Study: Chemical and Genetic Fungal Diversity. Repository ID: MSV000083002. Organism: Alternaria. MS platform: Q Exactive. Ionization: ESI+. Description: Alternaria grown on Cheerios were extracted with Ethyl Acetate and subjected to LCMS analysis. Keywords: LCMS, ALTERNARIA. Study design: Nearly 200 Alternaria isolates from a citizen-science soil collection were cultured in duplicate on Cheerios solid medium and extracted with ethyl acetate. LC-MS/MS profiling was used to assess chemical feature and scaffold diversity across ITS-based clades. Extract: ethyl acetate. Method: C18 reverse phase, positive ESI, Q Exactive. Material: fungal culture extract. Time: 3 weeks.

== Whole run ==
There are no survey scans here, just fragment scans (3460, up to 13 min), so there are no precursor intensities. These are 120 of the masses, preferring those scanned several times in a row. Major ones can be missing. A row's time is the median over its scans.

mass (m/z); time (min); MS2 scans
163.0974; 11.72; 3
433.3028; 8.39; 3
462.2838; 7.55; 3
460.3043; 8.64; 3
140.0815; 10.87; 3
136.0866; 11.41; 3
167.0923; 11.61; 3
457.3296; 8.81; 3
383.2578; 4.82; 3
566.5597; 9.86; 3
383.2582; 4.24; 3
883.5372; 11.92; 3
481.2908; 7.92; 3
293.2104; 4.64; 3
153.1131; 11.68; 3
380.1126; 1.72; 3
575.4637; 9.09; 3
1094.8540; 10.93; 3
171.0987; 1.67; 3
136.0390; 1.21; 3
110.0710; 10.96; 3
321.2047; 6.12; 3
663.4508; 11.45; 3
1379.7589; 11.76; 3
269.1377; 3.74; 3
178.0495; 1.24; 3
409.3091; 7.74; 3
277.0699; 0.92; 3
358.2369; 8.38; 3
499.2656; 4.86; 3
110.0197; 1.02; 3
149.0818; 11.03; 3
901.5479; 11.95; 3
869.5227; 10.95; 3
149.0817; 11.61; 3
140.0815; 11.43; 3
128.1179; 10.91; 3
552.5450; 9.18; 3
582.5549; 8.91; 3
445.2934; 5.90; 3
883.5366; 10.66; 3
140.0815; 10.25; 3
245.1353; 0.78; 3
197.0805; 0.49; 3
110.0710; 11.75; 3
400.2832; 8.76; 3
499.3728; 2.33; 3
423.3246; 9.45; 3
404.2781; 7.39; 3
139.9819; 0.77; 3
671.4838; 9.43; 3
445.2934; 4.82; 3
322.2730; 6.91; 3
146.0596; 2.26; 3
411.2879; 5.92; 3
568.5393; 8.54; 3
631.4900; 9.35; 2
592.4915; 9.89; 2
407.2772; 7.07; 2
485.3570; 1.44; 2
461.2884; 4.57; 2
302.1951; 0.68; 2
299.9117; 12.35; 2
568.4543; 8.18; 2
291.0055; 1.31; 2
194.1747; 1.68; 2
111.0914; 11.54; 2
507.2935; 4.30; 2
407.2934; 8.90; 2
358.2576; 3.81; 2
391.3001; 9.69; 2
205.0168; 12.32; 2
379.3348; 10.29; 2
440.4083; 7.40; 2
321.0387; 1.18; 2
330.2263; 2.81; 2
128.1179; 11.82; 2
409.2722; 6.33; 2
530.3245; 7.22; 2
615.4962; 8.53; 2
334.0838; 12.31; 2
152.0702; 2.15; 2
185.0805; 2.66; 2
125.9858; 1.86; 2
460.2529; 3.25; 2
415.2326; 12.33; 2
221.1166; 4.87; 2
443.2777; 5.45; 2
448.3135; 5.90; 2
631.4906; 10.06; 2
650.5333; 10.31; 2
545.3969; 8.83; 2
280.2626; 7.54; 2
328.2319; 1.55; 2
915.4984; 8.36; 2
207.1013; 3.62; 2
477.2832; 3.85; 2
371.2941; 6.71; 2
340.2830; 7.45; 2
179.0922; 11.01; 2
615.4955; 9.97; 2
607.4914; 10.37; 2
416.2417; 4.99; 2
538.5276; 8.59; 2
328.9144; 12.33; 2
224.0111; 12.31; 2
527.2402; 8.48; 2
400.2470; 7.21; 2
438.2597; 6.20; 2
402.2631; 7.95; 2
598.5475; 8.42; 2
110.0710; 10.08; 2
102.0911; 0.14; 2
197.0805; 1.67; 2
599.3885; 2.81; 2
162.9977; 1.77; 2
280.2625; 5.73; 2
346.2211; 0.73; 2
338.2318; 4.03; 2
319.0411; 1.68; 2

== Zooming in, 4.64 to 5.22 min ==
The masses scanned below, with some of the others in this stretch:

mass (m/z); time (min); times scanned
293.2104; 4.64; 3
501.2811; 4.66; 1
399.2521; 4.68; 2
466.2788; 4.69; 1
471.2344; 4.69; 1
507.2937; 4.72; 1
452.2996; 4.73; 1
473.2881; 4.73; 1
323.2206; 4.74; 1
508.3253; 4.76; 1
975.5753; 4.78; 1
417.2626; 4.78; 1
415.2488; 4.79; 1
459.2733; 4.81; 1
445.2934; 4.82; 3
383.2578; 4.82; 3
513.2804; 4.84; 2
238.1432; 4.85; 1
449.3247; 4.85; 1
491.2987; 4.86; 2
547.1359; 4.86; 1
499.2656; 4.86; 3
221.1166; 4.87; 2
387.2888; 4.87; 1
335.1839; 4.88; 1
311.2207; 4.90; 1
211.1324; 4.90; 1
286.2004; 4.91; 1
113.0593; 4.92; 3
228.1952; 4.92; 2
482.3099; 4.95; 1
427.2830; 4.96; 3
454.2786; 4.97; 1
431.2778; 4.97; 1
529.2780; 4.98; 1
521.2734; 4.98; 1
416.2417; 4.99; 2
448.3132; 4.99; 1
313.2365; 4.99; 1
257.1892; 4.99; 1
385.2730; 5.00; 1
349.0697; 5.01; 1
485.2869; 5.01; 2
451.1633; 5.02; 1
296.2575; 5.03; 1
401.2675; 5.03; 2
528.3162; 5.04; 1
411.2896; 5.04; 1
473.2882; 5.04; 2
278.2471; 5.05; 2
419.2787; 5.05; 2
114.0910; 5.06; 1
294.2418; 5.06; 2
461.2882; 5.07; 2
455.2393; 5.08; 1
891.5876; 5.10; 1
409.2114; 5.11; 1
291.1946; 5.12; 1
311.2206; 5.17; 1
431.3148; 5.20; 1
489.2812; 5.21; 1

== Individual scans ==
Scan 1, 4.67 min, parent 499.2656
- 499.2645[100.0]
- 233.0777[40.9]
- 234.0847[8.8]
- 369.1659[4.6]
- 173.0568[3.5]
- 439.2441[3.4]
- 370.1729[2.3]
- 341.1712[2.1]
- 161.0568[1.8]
C27H40NaO7+; most likely C27H40O7 as [M+Na]+. No structure assigned. Estimated probability 0.97.
Peak formulas, by exact mass: 161.0568 = C8H10NaO2+ | 173.0568 = C9H10NaO2+ | 233.0777 = C11H14NaO4+ | 234.0847 = C11H15NaO4+• | 341.1712 = C19H26NaO4+ (C8H14O3 lost) | 369.1659 = C20H26NaO5+ (C7H14O2 lost) | 439.2441 = C25H36NaO5+ (C2H4O2 lost) | 499.2645 = precursor

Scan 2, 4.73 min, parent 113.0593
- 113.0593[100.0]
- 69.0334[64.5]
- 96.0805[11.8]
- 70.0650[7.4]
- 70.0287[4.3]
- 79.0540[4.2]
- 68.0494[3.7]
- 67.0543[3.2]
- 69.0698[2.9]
Low-mass fragments fit 79.0540 C6H7+, 70.0287 C3H4NO+, 69.0334 C4H5O+, 68.0494 C4H6N+.

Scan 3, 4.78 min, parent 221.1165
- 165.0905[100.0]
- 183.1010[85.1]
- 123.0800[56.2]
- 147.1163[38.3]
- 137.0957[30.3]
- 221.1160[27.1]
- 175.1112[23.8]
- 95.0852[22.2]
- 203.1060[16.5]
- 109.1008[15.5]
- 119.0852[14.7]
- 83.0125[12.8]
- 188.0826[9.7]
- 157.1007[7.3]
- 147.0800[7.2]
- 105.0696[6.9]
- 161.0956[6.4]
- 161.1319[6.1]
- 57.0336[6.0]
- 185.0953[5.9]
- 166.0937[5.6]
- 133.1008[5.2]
Composition C13H17O3+; not identified further. Estimated probability 1.00.
Peak formulas, by exact mass: 57.0336 = C3H5O+ (C10H12O2 lost) | 83.0125 = C4H3O2+ (C9H14O lost) | 95.0852 = C7H11+ (C6H6O3 lost) | 105.0696 = C8H9+ (C5H8O3 lost) | 109.1008 = C8H13+ (C5H4O3 lost) | 119.0852 = C9H11+ (C4H6O3 lost) | 123.0800 = C8H11O+ (C5H6O2 lost) | 133.1008 = C10H13+ (C3H4O3 lost) | 137.0957 = C9H13O+ (C4H4O2 lost) | 147.0800 = C10H11O+ (C3H6O2 lost) | 147.1163 = C11H15+ (C2H2O3 lost) | 157.1007 = C12H13+ (CH2O2 + H2O lost) | 161.0956 = C11H13O+ (C2H4O2 lost) | 165.0905 = C10H13O2+ (C3H4O lost) | 175.1112 = C12H15O+ (CH2O2 lost) | 183.1010 = C10H15O3+ (C3H2 lost) | 185.0953 = C13H13O+ (2 H2O lost) | 203.1060 = C13H15O2+ (H2O lost) | 221.1160 = precursor

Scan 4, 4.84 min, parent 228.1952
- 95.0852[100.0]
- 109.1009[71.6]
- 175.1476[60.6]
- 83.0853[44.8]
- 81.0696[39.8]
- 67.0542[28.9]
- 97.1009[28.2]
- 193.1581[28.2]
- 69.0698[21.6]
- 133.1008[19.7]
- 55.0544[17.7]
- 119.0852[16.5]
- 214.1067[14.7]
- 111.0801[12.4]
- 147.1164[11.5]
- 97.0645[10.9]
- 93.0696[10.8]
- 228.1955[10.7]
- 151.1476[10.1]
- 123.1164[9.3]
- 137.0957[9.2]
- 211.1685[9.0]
Composition C13H26NO2+; not identified further. Estimated probability 1.00. Likely class: Fatty Acyls.
Peak formulas, by exact mass: 55.0544 = C4H7+ (C9H19NO2 lost) | 67.0542 = C5H7+ (C8H19NO2 lost) | 69.0698 = C5H9+ (C8H17NO2 lost) | 81.0696 = C6H9+ (C7H17NO2 lost) | 83.0853 = C6H11+ (C7H15NO2 lost) | 93.0696 = C7H9+ | 95.0852 = C7H11+ (C6H15NO2 lost) | 97.0645 = C6H9O+ (C7H17NO lost) | 97.1009 = C7H13+ (C6H13NO2 lost) | 109.1009 = C8H13+ (C5H13NO2 lost) | 111.0801 = C7H11O+ (C6H15NO lost) | 119.0852 = C9H11+ | 123.1164 = C9H15+ (C4H11NO2 lost) | 133.1008 = C10H13+ | 147.1164 = C11H15+ | 151.1476 = C11H19+ (C2H7NO2 lost) | 175.1476 = C13H19+ (2 H2O + NH3 lost) | 193.1581 = C13H21O+ (H2O + NH3 lost) | 211.1685 = C13H23O2+ (NH3 lost) | 228.1955 = precursor

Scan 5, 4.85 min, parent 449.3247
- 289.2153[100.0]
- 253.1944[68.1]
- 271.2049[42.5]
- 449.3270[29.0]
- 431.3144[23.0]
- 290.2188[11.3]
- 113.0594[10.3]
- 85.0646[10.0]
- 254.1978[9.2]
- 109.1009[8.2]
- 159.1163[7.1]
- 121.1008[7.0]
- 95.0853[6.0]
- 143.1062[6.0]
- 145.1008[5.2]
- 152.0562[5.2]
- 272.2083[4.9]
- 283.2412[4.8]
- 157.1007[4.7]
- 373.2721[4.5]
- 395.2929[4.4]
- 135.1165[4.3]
Composition C27H45O5+; not identified further. Estimated probability 1.00. Likely class: Steroids and steroid derivatives.
Peak formulas, by exact mass: 85.0646 = C5H9O+ | 95.0853 = C7H11+ | 109.1009 = C8H13+ | 113.0594 = C6H9O2+ | 135.1165 = C10H15+ | 143.1062 = C8H15O2+ | 145.1008 = C11H13+ | 157.1007 = C12H13+ | 159.1163 = C12H15+ | 271.2049 = C19H27O+ (C8H18O4 lost) | 283.2412 = C21H31+ (C6H14O5 lost) | 289.2153 = C19H29O2+ (C8H16O3 lost) | 373.2721 = C24H37O3+ (C3H8O2 lost) | 395.2929 = C27H39O2+ (3 H2O lost) | 431.3144 = C27H43O4+ (H2O lost) | 449.3270 = precursor

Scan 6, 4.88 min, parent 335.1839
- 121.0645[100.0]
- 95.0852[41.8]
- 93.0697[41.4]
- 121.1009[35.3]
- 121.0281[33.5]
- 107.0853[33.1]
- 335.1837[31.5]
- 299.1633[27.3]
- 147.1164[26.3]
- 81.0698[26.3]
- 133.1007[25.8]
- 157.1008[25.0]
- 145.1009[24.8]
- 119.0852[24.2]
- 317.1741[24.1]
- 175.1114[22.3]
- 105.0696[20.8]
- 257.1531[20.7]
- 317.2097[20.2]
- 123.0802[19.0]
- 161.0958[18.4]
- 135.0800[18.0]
Composition C19H27O5+; not identified further. Estimated probability 1.00.
Peak formulas, by exact mass: 81.0698 = C6H9+ | 93.0697 = C7H9+ | 95.0852 = C7H11+ | 105.0696 = C8H9+ | 107.0853 = C8H11+ | 119.0852 = C9H11+ | 121.0281 = C7H5O2+ | 121.0645 = C8H9O+ | 123.0802 = C8H11O+ | 133.1007 = C10H13+ | 135.0800 = C9H11O+ | 145.1009 = C11H13+ (C8H14O5 lost) | 147.1164 = C11H15+ (C8H12O5 lost) | 157.1008 = C12H13+ (C7H14O5 lost) | 161.0958 = C11H13O+ (C8H14O4 lost) | 175.1114 = C12H15O+ (C7H12O4 lost) | 257.1531 = C17H21O2+ (C2H6O3 lost) | 299.1633 = C19H23O3+ (2 H2O lost) | 317.1741 = C19H25O4+ (H2O lost) | 335.1837 = precursor

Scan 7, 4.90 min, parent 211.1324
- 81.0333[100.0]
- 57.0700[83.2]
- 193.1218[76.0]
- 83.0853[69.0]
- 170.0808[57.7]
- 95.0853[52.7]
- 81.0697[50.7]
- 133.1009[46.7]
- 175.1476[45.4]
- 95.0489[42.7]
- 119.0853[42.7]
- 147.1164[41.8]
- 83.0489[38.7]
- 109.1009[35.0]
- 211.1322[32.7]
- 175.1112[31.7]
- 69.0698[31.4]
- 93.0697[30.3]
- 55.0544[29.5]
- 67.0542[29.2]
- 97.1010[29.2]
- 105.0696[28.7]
Precursor ion composition C12H19O3+; no structure assigned.
Peak formulas, by exact mass: 55.0544 = C4H7+ (C8H12O3 lost) | 57.0700 = C4H9+ (C8H10O3 lost) | 67.0542 = C5H7+ (C7H12O3 lost) | 69.0698 = C5H9+ (C7H10O3 lost) | 81.0333 = C5H5O+ (C7H14O2 lost) | 81.0697 = C6H9+ (C6H10O3 lost) | 83.0489 = C5H7O+ (C7H12O2 lost) | 83.0853 = C6H11+ (C6H8O3 lost) | 93.0697 = C7H9+ (C5H10O3 lost) | 95.0489 = C6H7O+ (C6H12O2 lost) | 95.0853 = C7H11+ (C5H8O3 lost) | 97.1010 = C7H13+ (C5H6O3 lost) | 105.0696 = C8H9+ (C4H10O3 lost) | 109.1009 = C8H13+ (C4H6O3 lost) | 119.0853 = C9H11+ (C3H8O3 lost) | 133.1009 = C10H13+ (C2H6O3 lost) | 147.1164 = C11H15+ (CH2O2 + H2O lost) | 175.1112 = C12H15O+ (2 H2O lost) | 193.1218 = C12H17O2+ (H2O lost) | 211.1322 = precursor

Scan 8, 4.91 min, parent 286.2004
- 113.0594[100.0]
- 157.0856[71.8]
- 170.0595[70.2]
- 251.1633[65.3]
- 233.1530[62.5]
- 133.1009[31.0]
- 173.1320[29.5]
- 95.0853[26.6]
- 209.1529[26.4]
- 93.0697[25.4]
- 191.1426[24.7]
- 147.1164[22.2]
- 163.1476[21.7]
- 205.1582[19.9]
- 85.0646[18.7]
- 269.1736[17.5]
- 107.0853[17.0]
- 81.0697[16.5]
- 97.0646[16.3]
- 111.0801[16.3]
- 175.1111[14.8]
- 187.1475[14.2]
C15H28NO4+; most likely C15H24O4 as [M+NH4]+. No structure assigned. Estimated probability 0.99.
Peak formulas, by exact mass: 81.0697 = C6H9+ | 85.0646 = C5H9O+ | 93.0697 = C7H9+ (C8H19NO4 lost) | 95.0853 = C7H11+ (C8H17NO4 lost) | 97.0646 = C6H9O+ (C9H19NO3 lost) | 107.0853 = C8H11+ (C7H17NO4 lost) | 111.0801 = C7H11O+ (C8H17NO3 lost) | 113.0594 = C6H9O2+ (C9H19NO2 lost) | 133.1009 = C10H13+ | 147.1164 = C11H15+ | 157.0856 = C8H13O3+ (C7H15NO lost) | 163.1476 = C12H19+ (C3H9NO4 lost) | 173.1320 = C13H17+ | 175.1111 = C12H15O+ | 187.1475 = C14H19+ | 191.1426 = C13H19O+ | 205.1582 = C14H21O+ | 209.1529 = C13H21O2+ (C2H7NO2 lost) | 233.1530 = C15H21O2+ (2 H2O + NH3 lost) | 251.1633 = C15H23O3+ (H2O + NH3 lost) | 269.1736 = C15H25O4+ (NH3 lost)

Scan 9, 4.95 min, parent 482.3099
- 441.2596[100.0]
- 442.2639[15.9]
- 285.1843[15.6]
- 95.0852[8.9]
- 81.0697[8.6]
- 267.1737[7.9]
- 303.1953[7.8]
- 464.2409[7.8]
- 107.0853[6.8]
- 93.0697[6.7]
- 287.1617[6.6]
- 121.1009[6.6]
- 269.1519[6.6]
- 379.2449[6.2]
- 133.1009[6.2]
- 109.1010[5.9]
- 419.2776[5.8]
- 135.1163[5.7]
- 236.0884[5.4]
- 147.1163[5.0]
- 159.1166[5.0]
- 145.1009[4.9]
Composition C26H44NO7+; not identified further. A better scan would help confirm this.

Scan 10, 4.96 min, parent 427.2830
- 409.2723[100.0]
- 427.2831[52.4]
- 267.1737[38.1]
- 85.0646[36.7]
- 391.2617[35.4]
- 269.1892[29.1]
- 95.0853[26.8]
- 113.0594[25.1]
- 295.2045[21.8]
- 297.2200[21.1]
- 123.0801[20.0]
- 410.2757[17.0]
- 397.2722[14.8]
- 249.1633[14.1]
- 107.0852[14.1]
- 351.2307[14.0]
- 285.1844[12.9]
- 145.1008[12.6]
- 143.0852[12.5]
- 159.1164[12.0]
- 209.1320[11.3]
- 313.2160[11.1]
Composition C27H39O4+; not identified further. Estimated probability 0.99. Likely class: Steroids and steroid derivatives.
Peak formulas, by exact mass: 85.0646 = C5H9O+ | 95.0853 = C7H11+ | 107.0852 = C8H11+ | 113.0594 = C6H9O2+ | 123.0801 = C8H11O+ | 143.0852 = C11H11+ | 145.1008 = C11H13+ | 159.1164 = C12H15+ | 209.1320 = C16H17+ | 249.1633 = C19H21+ (C8H18O4 lost) | 267.1737 = C19H23O+ (C8H16O3 lost) | 269.1892 = C19H25O+ (C8H14O3 lost) | 285.1844 = C19H25O2+ (C8H14O2 lost) | 295.2045 = C21H27O+ (C6H12O3 lost) | 297.2200 = C21H29O+ (C6H10O3 lost) | 313.2160 = C21H29O2+ (C6H10O2 lost) | 351.2307 = C24H31O2+ (C3H8O2 lost) | 391.2617 = C27H35O2+ (2 H2O lost) | 397.2722 = C26H37O3+ (CH2O lost) | 409.2723 = C27H37O3+ (H2O lost) | 427.2831 = precursor

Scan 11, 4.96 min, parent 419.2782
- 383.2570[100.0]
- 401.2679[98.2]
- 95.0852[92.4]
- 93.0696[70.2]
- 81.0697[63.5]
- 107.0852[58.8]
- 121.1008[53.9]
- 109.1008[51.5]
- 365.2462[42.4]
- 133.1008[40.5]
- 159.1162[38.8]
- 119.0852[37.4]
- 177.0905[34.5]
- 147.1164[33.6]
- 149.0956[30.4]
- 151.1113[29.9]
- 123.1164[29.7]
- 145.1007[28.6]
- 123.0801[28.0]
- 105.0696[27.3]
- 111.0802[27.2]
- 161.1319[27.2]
C25H39O5+; most likely C25H38O5 as [M+H]+. No structure assigned. Estimated probability 0.87.
Peak formulas, by exact mass: 81.0697 = C6H9+ | 93.0696 = C7H9+ | 95.0852 = C7H11+ | 105.0696 = C8H9+ | 107.0852 = C8H11+ | 109.1008 = C8H13+ | 111.0802 = C7H11O+ | 119.0852 = C9H11+ | 123.0801 = C8H11O+ | 123.1164 = C9H15+ | 133.1008 = C10H13+ | 145.1007 = C11H13+ | 147.1164 = C11H15+ | 149.0956 = C10H13O+ | 151.1113 = C10H15O+ | 159.1162 = C12H15+ | 161.1319 = C12H17+ | 177.0905 = C11H13O2+ | 365.2462 = C25H33O2+ (3 H2O lost) | 383.2570 = C25H35O3+ (2 H2O lost) | 401.2679 = C25H37O4+ (H2O lost)

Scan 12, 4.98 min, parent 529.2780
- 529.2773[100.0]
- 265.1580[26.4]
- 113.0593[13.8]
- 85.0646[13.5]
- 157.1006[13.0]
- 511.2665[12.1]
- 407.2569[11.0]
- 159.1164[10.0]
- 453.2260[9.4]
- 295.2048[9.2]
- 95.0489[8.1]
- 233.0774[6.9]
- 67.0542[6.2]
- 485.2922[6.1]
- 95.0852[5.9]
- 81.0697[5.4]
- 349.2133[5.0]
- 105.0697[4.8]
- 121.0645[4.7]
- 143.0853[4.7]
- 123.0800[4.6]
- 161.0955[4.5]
Composition C30H41O8+; not identified further. Estimated probability 0.97.
Peak formulas, by exact mass: 67.0542 = C5H7+ | 81.0697 = C6H9+ | 85.0646 = C5H9O+ | 95.0489 = C6H7O+ | 95.0852 = C7H11+ | 105.0697 = C8H9+ | 113.0593 = C6H9O2+ | 121.0645 = C8H9O+ | 123.0800 = C8H11O+ | 143.0853 = C11H11+ | 157.1006 = C12H13+ | 159.1164 = C12H15+ | 161.0955 = C11H13O+ | 265.1580 = C19H21O+ | 295.2048 = C21H27O+ | 407.2569 = C27H35O3+ (C3H6O5 lost) | 453.2260 = C27H33O6+ (C3H8O2 lost) | 511.2665 = C30H39O7+ (H2O lost) | 529.2773 = precursor

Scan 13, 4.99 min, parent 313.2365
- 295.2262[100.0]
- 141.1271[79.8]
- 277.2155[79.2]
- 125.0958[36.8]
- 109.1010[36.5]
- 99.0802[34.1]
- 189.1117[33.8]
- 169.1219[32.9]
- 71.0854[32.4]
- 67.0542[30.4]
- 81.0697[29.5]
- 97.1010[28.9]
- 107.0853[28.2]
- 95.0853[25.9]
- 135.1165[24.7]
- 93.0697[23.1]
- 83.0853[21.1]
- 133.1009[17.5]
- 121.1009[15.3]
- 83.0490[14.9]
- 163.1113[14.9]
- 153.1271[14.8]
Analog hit: FA 18:2;O3 | [M+H-H2O]+ | delta +2.0157 | +H2. (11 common, 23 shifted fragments) Ion formula C18H33O4+. Treat the relationship as a lead only.
Peak formulas, by exact mass: 67.0542 = C5H7+ | 71.0854 = C5H11+ | 81.0697 = C6H9+ | 83.0490 = C5H7O+ | 83.0853 = C6H11+ | 93.0697 = C7H9+ | 95.0853 = C7H11+ | 97.1010 = C7H13+ | 99.0802 = C6H11O+ | 107.0853 = C8H11+ | 109.1010 = C8H13+ | 125.0958 = C8H13O+ (C10H20O3 lost) | 133.1009 = C10H13+ | 135.1165 = C10H15+ (C8H18O4 lost) | 153.1271 = C10H17O+ (C8H16O3 lost) | 163.1113 = C11H15O+ | 277.2155 = C18H29O2+ (2 H2O lost) | 295.2262 = C18H31O3+ (H2O lost)

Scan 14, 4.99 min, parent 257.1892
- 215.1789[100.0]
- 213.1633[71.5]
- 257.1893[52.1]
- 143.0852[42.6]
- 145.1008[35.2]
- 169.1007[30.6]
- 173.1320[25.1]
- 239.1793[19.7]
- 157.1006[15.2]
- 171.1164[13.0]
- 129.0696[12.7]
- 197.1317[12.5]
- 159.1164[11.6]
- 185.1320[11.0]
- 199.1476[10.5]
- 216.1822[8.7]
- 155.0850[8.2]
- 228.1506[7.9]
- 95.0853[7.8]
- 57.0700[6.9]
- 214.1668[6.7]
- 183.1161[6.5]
Composition C18H25O+; not identified further. Estimated probability 0.99.
Peak formulas, by exact mass: 57.0700 = C4H9+ | 95.0853 = C7H11+ (C11H14O lost) | 129.0696 = C10H9+ (C8H16O lost) | 143.0852 = C11H11+ (C7H14O lost) | 145.1008 = C11H13+ (C7H12O lost) | 155.0850 = C12H11+ (C6H14O lost) | 157.1006 = C12H13+ (C6H12O lost) | 159.1164 = C12H15+ (C6H10O lost) | 169.1007 = C13H13+ (C5H12O lost) | 171.1164 = C13H15+ (C5H10O lost) | 173.1320 = C13H17+ (C5H8O lost) | 183.1161 = C14H15+ (C4H10O lost) | 185.1320 = C14H17+ (C4H8O lost) | 197.1317 = C15H17+ (C3H8O lost) | 199.1476 = C15H19+ (C3H6O lost) | 213.1633 = C16H21+ (C2H4O lost) | 215.1789 = C16H23+ (C2H2O lost) | 239.1793 = C18H23+ (H2O lost) | 257.1893 = precursor

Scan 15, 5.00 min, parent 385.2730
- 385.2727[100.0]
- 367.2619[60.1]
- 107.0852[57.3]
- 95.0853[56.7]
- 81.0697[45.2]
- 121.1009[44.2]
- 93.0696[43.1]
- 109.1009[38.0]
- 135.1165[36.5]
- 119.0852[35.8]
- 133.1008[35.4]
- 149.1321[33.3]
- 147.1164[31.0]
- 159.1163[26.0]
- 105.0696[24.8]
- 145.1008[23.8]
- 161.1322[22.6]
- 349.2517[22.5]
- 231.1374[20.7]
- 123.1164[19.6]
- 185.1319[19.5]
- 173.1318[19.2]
C25H38O4, seen as [M+H-H2O]+. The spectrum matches terpestacin, CC1=CCC2(C)C(=O)C(O)=C(C(C)CO)C2CC=C(C)C(O)CCC(C)=CCC1 (MSI level 2). A positional isomer or stereoisomer could give the same spectrum. Belongs to Organic oxygen compounds / Organooxygen compounds.
Peak formulas, by exact mass: 81.0697 = C6H9+ | 93.0696 = C7H9+ | 95.0853 = C7H11+ | 105.0696 = C8H9+ | 107.0852 = C8H11+ | 109.1009 = C8H13+ | 119.0852 = C9H11+ | 123.1164 = C9H15+ | 133.1008 = C10H13+ | 135.1165 = C10H15+ | 145.1008 = C11H13+ | 147.1164 = C11H15+ | 149.1321 = C11H17+ | 159.1163 = C12H15+ | 161.1322 = C12H17+ | 173.1318 = C13H17+ | 185.1319 = C14H17+ | 231.1374 = C15H19O2+ (C10H18O lost) | 349.2517 = C25H33O+ (2 H2O lost) | 367.2619 = C25H35O2+ (H2O lost) | 385.2727 = precursor

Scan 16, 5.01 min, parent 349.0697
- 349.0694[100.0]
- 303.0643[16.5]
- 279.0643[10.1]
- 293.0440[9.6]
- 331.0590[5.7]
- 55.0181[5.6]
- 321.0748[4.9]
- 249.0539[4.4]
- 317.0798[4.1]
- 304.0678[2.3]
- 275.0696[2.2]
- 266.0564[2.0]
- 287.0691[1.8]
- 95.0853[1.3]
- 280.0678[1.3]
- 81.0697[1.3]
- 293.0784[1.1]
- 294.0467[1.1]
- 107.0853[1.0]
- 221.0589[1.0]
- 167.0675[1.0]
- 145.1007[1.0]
C20H13O6+; most likely C20H12O6 as [M+H]+. No structure assigned. Estimated probability 0.96.
Candidates for C20H12O6 [M+H]+, with the chance of each: Hortein, O=C1CCC(=O)c2c1c(O)c(O)c1c2-c2ccc(O)c3c(O)ccc-1c23, p=0.20 | none of these, p=0.80
Peak formulas, by exact mass: 55.0181 = C3H3O+ | 221.0589 = C15H9O2+ (C5H4O4 lost) | 249.0539 = C16H9O3+ (C4H4O3 lost) | 266.0564 = C16H10O4+• | 275.0696 = C18H11O3+ (C2H2O3 lost) | 279.0643 = C17H11O4+ (C3H2O2 lost) | 287.0691 = C19H11O3+ (CH2O3 lost) | 293.0440 = C17H9O5+ (C3H4O lost) | 303.0643 = C19H11O4+ (CH2O2 lost) | 321.0748 = C19H13O5+ (CO lost) | 331.0590 = C20H11O5+ (H2O lost) | 349.0694 = precursor

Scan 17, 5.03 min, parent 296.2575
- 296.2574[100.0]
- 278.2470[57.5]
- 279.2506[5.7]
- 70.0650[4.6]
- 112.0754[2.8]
Composition C18H34NO2+; not identified further. Estimated probability 1.00.
Peak formulas, by exact mass: 70.0650 = C4H8N+ | 112.0754 = C6H10NO+ (C12H24O lost) | 278.2470 = C18H32NO+ (H2O lost) | 296.2574 = precursor

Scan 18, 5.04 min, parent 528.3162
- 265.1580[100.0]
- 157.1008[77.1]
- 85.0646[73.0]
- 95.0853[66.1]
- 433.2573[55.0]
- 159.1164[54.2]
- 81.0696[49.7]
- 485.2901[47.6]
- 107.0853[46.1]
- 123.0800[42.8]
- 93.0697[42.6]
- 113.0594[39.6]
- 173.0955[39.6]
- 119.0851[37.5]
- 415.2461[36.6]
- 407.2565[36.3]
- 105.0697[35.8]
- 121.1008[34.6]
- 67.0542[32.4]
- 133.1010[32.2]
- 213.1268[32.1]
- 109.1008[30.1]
Candidate ion formulas, none certain: C27H46NO9+ 0.35. Low-mass fragments fit 159.1164 C12H15+, 157.1008 C12H13+, 133.1010 C10H13+, 123.0800 C8H11O+, 119.0851 C9H11+, 113.0594 C6H9O2+, 109.1008 C8H13+, 107.0853 C8H11+, 105.0697 C8H9+, 95.0853 C7H11+, 93.0697 C7H9+, 85.0646 C5H9O+, 81.0696 C6H9+, 67.0542 C5H7+.

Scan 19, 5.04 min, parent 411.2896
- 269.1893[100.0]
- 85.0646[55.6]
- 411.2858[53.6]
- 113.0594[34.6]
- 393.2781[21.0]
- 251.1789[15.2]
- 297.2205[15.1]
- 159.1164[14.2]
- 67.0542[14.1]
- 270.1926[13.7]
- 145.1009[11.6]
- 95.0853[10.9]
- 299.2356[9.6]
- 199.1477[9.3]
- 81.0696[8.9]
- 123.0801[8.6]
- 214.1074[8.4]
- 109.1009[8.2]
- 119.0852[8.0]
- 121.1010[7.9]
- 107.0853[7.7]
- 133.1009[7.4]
Composition C27H39O3+; not identified further. Estimated probability 1.00. Likely class: Steroids and steroid derivatives.
Peak formulas, by exact mass: 67.0542 = C5H7+ | 81.0696 = C6H9+ | 85.0646 = C5H9O+ | 95.0853 = C7H11+ | 107.0853 = C8H11+ | 109.1009 = C8H13+ | 113.0594 = C6H9O2+ | 119.0852 = C9H11+ | 123.0801 = C8H11O+ | 133.1009 = C10H13+ | 145.1009 = C11H13+ | 159.1164 = C12H15+ | 199.1477 = C15H19+ | 251.1789 = C19H23+ (C8H16O3 lost) | 269.1893 = C19H25O+ (C8H14O2 lost) | 297.2205 = C21H29O+ (C6H10O2 lost) | 299.2356 = C21H31O+ (C6H8O2 lost) | 393.2781 = C27H37O2+ (H2O lost) | 411.2858 = precursor

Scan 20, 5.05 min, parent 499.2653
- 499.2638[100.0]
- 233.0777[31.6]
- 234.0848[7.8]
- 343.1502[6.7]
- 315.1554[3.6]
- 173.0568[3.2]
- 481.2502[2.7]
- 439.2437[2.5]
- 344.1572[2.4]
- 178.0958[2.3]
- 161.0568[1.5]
C27H40NaO7+; most likely C27H40O7 as [M+Na]+. No structure assigned. Estimated probability 0.99.
Candidates for C27H40O7 [M+Na]+, with the chance of each: asnovolin I, COC(=O)CCC1(C)C(C(C)(C)O)CCC(C)C12CC1(C)C(C)=C(C(=O)OC)C(=O)C(C)=C1O2, p=0.13 | none of these, p=0.87
Peak formulas, by exact mass: 161.0568 = C8H10NaO2+ | 173.0568 = C9H10NaO2+ | 233.0777 = C11H14NaO4+ | 234.0848 = C11H15NaO4+• | 315.1554 = C17H24NaO4+ (C10H16O3 lost) | 343.1502 = C18H24NaO5+ (C9H16O2 lost) | 439.2437 = C25H36NaO5+ (C2H4O2 lost) | 499.2638 = precursor

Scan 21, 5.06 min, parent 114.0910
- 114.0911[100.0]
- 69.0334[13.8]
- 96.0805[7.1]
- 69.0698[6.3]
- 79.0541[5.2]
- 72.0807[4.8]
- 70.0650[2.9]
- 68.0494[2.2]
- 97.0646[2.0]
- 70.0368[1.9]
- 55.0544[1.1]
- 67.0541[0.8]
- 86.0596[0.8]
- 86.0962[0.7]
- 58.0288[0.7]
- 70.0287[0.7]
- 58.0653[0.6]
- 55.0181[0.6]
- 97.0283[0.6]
Composition C6H12NO+; not identified further. Estimated probability 1.00.
Peak formulas, by exact mass: 55.0181 = C3H3O+ (C3H9N lost) | 55.0544 = C4H7+ (C2H5NO lost) | 58.0288 = C2H4NO+ (C4H8 lost) | 58.0653 = C3H8N+ (C3H4O lost) | 67.0541 = C5H7+ (CH5NO lost) | 68.0494 = C4H6N+ (C2H6O lost) | 69.0334 = C4H5O+ (C2H7N lost) | 69.0698 = C5H9+ (CH3NO lost) | 70.0287 = C3H4NO+ (C3H8 lost) | 70.0650 = C4H8N+ (C2H4O lost) | 72.0807 = C4H10N+ (C2H2O lost) | 79.0541 = C6H7+ (H2O + NH3 lost) | 86.0596 = C4H8NO+ (C2H4 lost) | 86.0962 = C5H12N+ (CO lost) | 96.0805 = C6H10N+ (H2O lost) | 97.0646 = C6H9O+ (NH3 lost) | 114.0911 = precursor

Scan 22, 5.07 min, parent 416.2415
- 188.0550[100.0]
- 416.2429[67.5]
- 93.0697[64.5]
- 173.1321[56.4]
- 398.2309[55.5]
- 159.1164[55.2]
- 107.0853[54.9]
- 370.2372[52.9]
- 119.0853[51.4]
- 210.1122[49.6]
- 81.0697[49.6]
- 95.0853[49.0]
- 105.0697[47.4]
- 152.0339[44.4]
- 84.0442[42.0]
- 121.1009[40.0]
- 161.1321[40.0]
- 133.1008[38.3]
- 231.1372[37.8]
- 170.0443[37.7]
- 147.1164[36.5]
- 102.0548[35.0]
C24H34NO5+; most likely C24H33NO5 as [M+H]+. No structure assigned. Estimated probability 0.95.
Peak formulas, by exact mass: 81.0697 = C6H9+ | 84.0442 = C4H6NO+ | 93.0697 = C7H9+ | 95.0853 = C7H11+ | 102.0548 = C4H8NO2+ | 105.0697 = C8H9+ | 107.0853 = C8H11+ | 119.0853 = C9H11+ | 133.1008 = C10H13+ | 147.1164 = C11H15+ | 152.0339 = C7H6NO3+ | 159.1164 = C12H15+ | 161.1321 = C12H17+ | 170.0443 = C7H8NO4+ | 173.1321 = C13H17+ | 188.0550 = C7H10NO5+ | 210.1122 = C11H16NO3+ | 231.1372 = C15H19O2+ (C9H15NO3 lost) | 370.2372 = C23H32NO3+ (CH2O2 lost) | 398.2309 = C24H32NO4+ (H2O lost) | 416.2429 = precursor

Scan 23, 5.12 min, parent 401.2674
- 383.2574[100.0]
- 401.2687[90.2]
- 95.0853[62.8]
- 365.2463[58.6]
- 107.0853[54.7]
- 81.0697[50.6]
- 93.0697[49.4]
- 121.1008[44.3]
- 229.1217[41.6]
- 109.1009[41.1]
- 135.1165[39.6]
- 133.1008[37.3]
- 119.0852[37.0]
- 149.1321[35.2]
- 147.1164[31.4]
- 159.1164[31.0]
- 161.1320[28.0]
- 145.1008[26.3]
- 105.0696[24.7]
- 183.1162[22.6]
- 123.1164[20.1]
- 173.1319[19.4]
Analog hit: terpestacin | CC1=CCC2(C)C(=O)C(O)=C(C(C)CO)C2CC=C(C)C(O)CCC(C)=CCC1 | [M+H-H2O]+ | delta +15.9949 | +O. 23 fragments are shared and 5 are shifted. That gives C25H37O4+. Suggests an extra oxygen (hydroxylated or oxidized form). Treat the relationship as a lead only.
Peak formulas, by exact mass: 81.0697 = C6H9+ | 93.0697 = C7H9+ | 95.0853 = C7H11+ | 105.0696 = C8H9+ | 107.0853 = C8H11+ | 109.1009 = C8H13+ | 119.0852 = C9H11+ | 123.1164 = C9H15+ | 133.1008 = C10H13+ | 135.1165 = C10H15+ | 145.1008 = C11H13+ | 147.1164 = C11H15+ | 149.1321 = C11H17+ | 159.1164 = C12H15+ | 161.1320 = C12H17+ | 173.1319 = C13H17+ | 229.1217 = C15H17O2+ (C10H20O2 lost) | 365.2463 = C25H33O2+ (2 H2O lost) | 383.2574 = C25H35O3+ (H2O lost) | 401.2687 = precursor

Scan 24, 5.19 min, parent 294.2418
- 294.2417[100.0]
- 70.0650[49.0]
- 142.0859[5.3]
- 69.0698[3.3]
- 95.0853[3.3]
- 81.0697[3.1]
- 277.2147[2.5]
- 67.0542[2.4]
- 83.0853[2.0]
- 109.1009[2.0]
Composition C18H32NO2+; not identified further. Estimated probability 1.00.
Peak formulas, by exact mass: 67.0542 = C5H7+ | 69.0698 = C5H9+ | 81.0697 = C6H9+ | 83.0853 = C6H11+ | 95.0853 = C7H11+ (C11H21NO2 lost) | 109.1009 = C8H13+ (C10H19NO2 lost) | 277.2147 = C18H29O2+ (NH3 lost) | 294.2417 = precursor

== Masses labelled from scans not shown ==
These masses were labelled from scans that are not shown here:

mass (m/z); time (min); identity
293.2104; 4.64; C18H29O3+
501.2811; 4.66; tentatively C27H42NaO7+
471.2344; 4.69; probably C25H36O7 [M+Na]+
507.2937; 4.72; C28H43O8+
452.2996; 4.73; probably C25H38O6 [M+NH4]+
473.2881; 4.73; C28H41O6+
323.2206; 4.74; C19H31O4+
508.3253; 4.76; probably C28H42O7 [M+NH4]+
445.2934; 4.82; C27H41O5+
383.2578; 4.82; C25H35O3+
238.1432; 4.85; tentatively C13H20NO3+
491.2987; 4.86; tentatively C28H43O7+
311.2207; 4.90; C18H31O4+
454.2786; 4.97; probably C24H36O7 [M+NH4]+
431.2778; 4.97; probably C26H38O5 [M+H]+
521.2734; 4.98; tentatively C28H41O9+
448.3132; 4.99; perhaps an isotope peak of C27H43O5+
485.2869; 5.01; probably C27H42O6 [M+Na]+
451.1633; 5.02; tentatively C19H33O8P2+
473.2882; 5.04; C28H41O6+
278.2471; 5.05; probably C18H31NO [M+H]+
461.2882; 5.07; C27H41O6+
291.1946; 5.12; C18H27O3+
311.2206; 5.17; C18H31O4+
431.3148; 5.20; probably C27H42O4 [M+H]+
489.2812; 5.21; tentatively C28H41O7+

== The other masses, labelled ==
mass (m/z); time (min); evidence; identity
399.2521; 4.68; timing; probably [M+H-2H2O]+ of the molecule that gives 452.2996 (C25H38O6)
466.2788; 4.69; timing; probably [M+NH4]+ of the molecule that gives 471.2344 (C25H36O7)
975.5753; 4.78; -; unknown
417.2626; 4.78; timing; probably [M+H-H2O]+ of the molecule that gives 452.2996 (C25H38O6)
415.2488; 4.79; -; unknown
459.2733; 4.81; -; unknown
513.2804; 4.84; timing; probably [M+Na]+ of the molecule that gives 508.3253 (C28H42O7)
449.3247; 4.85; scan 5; C27H45O5+
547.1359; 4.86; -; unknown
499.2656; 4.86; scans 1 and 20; probably C27H40O7 [M+Na]+
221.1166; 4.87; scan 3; C13H17O3+
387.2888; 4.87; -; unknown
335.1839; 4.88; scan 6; C19H27O5+
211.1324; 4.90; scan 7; C12H19O3+
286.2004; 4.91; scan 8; probably C15H24O4 [M+NH4]+
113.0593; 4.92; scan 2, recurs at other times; unknown (perhaps background, or a peak's tail)
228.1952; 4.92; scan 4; C13H26NO2+
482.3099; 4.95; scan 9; probably C26H44NO7+
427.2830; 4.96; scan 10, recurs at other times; C27H39O4+ (perhaps background, or a peak's tail)
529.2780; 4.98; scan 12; C30H41O8+
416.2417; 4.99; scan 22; probably C24H33NO5 [M+H]+
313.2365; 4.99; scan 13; C18H33O4+
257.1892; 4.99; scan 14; C18H25O+
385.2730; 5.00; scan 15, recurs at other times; putatively terpestacin, C25H38O4 [M+H-H2O]+ (perhaps background, or a peak's tail)
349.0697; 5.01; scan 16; probably C20H12O6 [M+H]+
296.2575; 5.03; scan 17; C18H34NO2+
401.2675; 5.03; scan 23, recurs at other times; C25H37O4+ (perhaps background, or a peak's tail)
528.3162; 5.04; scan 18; unknown
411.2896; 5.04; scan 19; C27H39O3+
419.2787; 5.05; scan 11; probably C25H38O5 [M+H]+
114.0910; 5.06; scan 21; C6H12NO+
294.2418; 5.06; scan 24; C18H32NO2+
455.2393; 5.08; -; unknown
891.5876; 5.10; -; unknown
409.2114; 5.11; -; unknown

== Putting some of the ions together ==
- At 4.69 min, 2 masses probably come from one molecule, C25H36O7: 471.2344 [M+Na]+ and 466.2788 [M+NH4]+.
- At 4.73 min, 3 masses probably come from one molecule, C25H38O6: 452.2996 [M+NH4]+, 417.2626 [M+H-H2O]+ and 399.2521 [M+H-2H2O]+.
- At 4.76 min, 2 masses probably come from one molecule, C28H42O7: 508.3253 [M+NH4]+ and 513.2804 [M+Na]+.